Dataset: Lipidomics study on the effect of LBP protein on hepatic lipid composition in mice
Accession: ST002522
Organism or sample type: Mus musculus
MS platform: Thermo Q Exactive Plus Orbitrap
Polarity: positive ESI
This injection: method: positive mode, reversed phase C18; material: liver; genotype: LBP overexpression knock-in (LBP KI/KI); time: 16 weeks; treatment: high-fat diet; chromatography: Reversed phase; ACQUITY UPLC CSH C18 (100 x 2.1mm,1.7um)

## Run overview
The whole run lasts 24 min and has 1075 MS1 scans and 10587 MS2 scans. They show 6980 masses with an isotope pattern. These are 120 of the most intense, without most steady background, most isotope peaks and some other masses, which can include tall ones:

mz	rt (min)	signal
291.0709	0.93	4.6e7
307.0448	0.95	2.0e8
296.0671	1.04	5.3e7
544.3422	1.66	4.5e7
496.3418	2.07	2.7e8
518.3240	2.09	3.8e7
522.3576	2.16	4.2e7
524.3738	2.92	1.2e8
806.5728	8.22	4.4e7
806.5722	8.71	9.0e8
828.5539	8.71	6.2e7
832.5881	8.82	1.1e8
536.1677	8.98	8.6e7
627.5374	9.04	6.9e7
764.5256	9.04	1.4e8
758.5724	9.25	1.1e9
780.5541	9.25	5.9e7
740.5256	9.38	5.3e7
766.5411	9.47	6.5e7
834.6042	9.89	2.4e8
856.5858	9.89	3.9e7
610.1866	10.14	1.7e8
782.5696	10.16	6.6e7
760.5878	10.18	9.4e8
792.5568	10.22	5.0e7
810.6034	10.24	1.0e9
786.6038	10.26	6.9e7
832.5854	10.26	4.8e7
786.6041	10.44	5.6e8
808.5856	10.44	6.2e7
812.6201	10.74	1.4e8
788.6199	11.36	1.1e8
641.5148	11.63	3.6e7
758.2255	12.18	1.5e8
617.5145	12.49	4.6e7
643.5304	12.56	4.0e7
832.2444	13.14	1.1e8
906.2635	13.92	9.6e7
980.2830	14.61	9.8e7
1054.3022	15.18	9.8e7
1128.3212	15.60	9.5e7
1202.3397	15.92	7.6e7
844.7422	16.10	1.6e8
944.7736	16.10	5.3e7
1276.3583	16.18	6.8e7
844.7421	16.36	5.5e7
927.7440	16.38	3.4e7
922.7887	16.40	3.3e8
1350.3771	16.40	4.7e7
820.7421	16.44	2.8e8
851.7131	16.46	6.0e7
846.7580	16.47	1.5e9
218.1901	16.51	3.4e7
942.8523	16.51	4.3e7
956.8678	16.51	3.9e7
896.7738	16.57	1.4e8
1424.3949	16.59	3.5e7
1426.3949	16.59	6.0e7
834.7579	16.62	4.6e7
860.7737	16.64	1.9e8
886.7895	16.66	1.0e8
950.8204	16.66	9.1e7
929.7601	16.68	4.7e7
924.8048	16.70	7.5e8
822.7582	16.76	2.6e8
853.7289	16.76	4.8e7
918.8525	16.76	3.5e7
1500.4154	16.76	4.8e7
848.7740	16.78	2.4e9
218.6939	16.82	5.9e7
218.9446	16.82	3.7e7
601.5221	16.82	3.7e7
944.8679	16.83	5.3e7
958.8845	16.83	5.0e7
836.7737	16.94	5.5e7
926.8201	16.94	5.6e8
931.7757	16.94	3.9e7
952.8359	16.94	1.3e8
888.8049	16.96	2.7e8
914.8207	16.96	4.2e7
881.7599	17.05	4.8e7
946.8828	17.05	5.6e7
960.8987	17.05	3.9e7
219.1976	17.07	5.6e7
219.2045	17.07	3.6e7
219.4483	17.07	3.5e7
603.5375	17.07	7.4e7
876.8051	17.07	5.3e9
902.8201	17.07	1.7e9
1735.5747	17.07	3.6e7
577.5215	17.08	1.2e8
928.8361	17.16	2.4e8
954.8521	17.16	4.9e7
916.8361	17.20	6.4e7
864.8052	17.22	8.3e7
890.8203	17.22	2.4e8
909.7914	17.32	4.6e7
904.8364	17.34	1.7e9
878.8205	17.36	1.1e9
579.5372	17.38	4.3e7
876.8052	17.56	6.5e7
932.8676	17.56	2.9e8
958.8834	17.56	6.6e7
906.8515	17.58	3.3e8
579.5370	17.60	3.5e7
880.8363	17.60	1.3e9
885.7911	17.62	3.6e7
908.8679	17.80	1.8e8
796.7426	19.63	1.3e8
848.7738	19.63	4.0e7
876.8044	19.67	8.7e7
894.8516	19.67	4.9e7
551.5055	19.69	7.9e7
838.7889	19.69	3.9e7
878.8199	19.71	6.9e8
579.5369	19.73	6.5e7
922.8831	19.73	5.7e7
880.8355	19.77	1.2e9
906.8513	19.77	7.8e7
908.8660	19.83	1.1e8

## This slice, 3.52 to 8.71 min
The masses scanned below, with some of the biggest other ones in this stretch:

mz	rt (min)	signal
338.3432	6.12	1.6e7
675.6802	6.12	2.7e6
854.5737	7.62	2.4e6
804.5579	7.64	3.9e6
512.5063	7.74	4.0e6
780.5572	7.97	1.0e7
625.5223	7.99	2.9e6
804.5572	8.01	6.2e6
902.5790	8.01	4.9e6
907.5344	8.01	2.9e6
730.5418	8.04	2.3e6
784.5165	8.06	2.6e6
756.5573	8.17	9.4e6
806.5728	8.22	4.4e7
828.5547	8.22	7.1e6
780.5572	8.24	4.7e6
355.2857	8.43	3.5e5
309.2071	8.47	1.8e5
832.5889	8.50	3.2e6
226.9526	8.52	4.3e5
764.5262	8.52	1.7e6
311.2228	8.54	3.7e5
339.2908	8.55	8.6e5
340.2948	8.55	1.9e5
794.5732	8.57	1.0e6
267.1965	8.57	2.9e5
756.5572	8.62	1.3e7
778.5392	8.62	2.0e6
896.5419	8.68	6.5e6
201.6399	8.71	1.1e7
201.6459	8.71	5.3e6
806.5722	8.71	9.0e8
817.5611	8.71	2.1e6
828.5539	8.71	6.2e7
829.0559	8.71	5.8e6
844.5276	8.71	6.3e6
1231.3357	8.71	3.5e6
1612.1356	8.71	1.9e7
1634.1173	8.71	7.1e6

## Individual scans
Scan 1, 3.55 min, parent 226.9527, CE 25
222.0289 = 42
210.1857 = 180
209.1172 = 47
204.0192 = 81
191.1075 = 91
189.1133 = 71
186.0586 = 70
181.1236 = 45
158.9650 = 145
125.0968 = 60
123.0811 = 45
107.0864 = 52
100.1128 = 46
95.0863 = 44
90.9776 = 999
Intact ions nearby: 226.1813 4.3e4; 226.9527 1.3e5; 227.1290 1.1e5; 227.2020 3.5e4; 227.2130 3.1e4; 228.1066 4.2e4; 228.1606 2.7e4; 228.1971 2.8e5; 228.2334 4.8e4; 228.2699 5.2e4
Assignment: No confident formula. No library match. The spectrum may be mixed.

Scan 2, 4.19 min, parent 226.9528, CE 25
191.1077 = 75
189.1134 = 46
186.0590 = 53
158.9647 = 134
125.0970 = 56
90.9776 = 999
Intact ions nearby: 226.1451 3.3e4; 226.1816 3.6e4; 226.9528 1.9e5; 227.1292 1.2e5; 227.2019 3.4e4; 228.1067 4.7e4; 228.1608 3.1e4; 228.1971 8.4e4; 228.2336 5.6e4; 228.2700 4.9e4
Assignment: Likely salt cluster ion. (p = 0.97) The spectrum may be mixed.

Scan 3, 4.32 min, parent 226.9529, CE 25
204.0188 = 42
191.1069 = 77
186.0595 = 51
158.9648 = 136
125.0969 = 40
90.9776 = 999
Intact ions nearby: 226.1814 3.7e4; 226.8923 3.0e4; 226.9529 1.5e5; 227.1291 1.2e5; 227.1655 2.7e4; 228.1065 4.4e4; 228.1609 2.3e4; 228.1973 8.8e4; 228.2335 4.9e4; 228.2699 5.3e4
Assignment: Likely salt cluster ion. (p = 0.97) The spectrum may be mixed.

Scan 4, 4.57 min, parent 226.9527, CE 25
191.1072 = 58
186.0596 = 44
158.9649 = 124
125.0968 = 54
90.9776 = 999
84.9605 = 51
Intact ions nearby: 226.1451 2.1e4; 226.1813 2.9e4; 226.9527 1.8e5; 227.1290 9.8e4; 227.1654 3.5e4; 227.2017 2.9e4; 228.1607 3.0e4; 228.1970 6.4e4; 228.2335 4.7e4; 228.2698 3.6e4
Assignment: Likely salt cluster ion. (p = 0.97) The spectrum may be mixed.

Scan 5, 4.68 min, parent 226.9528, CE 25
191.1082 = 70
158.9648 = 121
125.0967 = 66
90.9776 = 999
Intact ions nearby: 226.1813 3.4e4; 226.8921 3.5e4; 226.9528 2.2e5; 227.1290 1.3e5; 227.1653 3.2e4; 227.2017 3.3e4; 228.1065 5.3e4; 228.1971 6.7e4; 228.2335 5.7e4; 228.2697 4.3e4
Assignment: Likely salt cluster ion. (p = 0.97) The spectrum may be mixed.

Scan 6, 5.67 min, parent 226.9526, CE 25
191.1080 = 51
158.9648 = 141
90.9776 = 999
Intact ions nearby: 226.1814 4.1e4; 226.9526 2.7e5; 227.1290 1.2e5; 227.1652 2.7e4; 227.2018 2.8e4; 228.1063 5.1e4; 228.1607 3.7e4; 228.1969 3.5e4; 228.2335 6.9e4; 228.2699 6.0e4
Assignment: Likely salt cluster ion. (p = 0.97)

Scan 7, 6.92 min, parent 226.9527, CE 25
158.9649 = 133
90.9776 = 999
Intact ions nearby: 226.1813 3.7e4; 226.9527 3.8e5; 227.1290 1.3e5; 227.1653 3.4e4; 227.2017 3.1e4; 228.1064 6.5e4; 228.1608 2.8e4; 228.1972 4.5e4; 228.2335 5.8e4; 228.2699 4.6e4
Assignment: Likely salt cluster ion. (p = 0.97)

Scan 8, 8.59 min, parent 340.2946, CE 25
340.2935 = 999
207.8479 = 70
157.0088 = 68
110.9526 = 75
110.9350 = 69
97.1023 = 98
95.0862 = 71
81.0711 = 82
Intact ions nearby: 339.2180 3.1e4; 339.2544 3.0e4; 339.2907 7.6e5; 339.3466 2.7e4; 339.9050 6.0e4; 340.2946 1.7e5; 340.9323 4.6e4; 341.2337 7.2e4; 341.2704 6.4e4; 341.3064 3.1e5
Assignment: Tentative composition C21H39O3+. What was isolated is the M+1 isotope of that ion.

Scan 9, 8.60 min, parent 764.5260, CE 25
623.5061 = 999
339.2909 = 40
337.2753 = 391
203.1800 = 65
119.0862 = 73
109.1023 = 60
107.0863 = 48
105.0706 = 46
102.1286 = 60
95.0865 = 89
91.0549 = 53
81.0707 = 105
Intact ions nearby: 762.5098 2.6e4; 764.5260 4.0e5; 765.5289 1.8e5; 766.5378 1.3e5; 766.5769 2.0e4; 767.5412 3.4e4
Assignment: Assigned ions: 337.2753 C21H37O3+, 119.0862 C9H11+, 109.1023 C8H13+, 102.1286 C6H16N+, 95.0865 C7H11+, 81.0707 C6H9+. PE 38:6, C43H74NO8P, [M+H]+; phosphatidylethanolamine by its class-specific fragments.

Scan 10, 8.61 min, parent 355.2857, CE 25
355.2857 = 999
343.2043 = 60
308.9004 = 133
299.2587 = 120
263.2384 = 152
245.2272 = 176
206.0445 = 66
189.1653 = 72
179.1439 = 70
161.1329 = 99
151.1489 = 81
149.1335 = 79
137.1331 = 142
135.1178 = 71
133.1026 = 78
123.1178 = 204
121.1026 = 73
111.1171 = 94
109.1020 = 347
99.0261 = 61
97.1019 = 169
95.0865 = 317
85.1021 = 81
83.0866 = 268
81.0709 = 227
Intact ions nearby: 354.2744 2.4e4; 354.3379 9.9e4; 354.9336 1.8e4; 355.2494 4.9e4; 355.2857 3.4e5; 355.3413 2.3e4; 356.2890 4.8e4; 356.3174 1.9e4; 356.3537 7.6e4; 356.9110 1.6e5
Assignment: Fragments: 109.1020 C8H13+, 95.0865 C7H11+. Ion formula C21H39O4+; adduct and structure open. Possibly formed in the source. (p = 0.99)

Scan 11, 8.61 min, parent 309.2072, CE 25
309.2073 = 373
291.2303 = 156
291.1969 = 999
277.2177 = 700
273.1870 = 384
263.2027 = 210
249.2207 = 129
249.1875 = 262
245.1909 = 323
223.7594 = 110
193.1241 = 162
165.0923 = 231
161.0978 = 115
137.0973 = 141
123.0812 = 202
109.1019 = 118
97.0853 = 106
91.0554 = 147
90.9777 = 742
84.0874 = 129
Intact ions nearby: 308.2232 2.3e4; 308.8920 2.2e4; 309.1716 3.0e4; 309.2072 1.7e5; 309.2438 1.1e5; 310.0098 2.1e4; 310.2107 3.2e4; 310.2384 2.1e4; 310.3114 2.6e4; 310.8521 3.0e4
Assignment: Fragments: 291.1969 C18H27O3+, 273.1870 C18H25O2+, 249.1875 C16H25O2+. Ion formula C18H29O4+; adduct and structure open. (p = 0.98)

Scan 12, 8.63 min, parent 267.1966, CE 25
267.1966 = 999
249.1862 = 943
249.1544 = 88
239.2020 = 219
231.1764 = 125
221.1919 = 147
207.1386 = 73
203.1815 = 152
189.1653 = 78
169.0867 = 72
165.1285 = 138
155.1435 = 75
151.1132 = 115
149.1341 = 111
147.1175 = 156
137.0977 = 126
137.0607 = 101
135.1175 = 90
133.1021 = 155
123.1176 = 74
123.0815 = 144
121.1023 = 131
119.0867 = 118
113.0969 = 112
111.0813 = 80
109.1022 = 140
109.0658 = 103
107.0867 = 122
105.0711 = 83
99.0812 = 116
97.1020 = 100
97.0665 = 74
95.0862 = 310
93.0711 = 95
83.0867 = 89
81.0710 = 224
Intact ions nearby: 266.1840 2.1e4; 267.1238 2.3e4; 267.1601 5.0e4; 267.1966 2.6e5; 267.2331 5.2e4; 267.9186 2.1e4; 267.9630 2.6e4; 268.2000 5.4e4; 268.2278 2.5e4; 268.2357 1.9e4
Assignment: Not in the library, but it fragments like FA 18:2;O offset by -30.0470 = -C2H6. (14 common, 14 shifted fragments) Likely C16H26O3, observed as [M+H]+. The formula is firmer than the structure.

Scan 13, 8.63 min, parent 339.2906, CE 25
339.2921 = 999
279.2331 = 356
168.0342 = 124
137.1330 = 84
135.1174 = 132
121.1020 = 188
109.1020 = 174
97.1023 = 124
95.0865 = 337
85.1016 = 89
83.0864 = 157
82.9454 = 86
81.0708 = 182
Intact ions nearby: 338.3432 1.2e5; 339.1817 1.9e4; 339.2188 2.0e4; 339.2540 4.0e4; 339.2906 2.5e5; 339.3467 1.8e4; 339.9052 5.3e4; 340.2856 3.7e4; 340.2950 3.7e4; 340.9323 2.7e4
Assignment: Fragments: 279.2331 C18H31O2+, 121.1020 C9H13+, 95.0865 C7H11+. Ion formula C21H39O3+; adduct and structure open. (p = 1.00)

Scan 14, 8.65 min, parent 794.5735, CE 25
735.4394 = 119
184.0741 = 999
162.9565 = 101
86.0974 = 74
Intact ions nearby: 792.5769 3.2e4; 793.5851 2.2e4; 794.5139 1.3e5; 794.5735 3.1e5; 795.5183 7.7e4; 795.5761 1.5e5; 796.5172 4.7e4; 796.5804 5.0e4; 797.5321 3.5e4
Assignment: Peaks explained: 184.0741 C5H15NO4P+, 86.0974 C5H12N+. Ion formula C45H81NO8P+; adduct and structure open. (p = 1.00) Likely class: Glycerophospholipids.

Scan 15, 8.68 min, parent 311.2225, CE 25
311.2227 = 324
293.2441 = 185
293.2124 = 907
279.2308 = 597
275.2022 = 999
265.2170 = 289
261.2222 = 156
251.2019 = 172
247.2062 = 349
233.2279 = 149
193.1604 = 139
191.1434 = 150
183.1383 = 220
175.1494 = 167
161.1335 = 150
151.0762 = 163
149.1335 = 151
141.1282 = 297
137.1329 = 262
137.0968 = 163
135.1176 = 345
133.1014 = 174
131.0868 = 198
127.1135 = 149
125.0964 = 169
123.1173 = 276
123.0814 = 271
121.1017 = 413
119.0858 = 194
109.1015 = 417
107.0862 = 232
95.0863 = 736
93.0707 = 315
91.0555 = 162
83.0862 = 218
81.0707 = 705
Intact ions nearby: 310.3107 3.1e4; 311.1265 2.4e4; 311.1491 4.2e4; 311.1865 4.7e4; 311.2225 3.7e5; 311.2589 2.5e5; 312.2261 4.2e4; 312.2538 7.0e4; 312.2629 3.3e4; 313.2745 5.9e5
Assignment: Fragments: 293.2124 C18H29O3+, 275.2022 C18H27O2+, 121.1017 C9H13+, 109.1015 C8H13+, 95.0863 C7H11+, 81.0707 C6H9+. Ion formula C18H31O4+; adduct and structure open. (p = 1.00)

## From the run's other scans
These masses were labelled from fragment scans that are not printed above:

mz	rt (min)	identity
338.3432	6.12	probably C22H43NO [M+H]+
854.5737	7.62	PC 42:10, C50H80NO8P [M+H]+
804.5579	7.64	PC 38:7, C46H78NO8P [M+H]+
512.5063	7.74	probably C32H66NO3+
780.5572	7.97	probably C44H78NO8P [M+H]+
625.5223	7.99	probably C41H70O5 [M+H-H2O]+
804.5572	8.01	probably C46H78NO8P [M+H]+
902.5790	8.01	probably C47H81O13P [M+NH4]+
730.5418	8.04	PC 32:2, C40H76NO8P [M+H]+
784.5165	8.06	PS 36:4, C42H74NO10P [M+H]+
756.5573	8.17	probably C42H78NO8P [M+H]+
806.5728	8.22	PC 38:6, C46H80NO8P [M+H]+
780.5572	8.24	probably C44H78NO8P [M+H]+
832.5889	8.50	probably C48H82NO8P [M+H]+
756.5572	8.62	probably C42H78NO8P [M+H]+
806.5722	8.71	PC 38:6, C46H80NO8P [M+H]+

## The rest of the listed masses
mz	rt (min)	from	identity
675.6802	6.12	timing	probably [2M+H]+ of the molecule that gives 338.3432 (C22H43NO)
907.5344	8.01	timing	probably [M+Na]+ of the molecule that gives 902.5790 (C47H81O13P)
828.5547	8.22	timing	probably [M+Na]+ of the molecule that gives 806.5728 (PC 38:6)
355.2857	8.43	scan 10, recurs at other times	C21H39O4+ (perhaps background, or a peak's tail)
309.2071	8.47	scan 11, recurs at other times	C18H29O4+ (perhaps background, or a peak's tail)
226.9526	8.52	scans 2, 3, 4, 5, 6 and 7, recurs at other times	probably a salt cluster ion (perhaps background, or a peak's tail)
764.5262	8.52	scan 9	PE 38:6, C43H74NO8P [M+H]+
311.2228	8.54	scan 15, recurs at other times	C18H31O4+ (perhaps background, or a peak's tail)
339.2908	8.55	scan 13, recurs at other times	C21H39O3+ (perhaps background, or a peak's tail)
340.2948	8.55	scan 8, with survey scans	probably an isotope peak of 339.2908
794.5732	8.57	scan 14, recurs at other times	C45H81NO8P+ (perhaps background, or a peak's tail)
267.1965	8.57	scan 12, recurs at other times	probably C16H26O3 [M+H]+ (perhaps background, or a peak's tail)
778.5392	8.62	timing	probably [M+Na]+ of the molecule that gives 756.5572 (C42H78NO8P)
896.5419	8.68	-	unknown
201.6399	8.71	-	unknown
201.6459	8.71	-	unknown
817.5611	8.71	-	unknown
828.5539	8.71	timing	probably [M+Na]+ of the molecule that gives 806.5722 (PC 38:6)
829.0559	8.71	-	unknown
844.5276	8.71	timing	probably [M+K]+ of the molecule that gives 806.5722 (PC 38:6)
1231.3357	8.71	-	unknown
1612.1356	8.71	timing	probably [2M+H]+ of the molecule that gives 806.5722 (PC 38:6)
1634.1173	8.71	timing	probably [2M+Na]+ of the molecule that gives 806.5722 (PC 38:6)

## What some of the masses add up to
- At 6.12 min, 2 masses probably come from one molecule, C22H43NO: 338.3432 [M+H]+ and 675.6802 [2M+H]+.
- At 8.01 min, 2 masses probably come from one molecule, C47H81O13P: 902.5790 [M+NH4]+ and 907.5344 [M+Na]+.
- At 8.22 min, 2 masses probably come from one molecule, PC 38:6 (C46H80NO8P): 806.5728 [M+H]+ and 828.5547 [M+Na]+.
- At 8.62 min, 2 masses probably come from one molecule, C42H78NO8P: 756.5572 [M+H]+ and 778.5392 [M+Na]+.
- At 8.71 min, 5 masses probably come from one molecule, PC 38:6 (C46H80NO8P): 806.5722 [M+H]+, 828.5539 [M+Na]+, 844.5276 [M+K]+, 1612.1356 [2M+H]+ and 1634.1173 [2M+Na]+.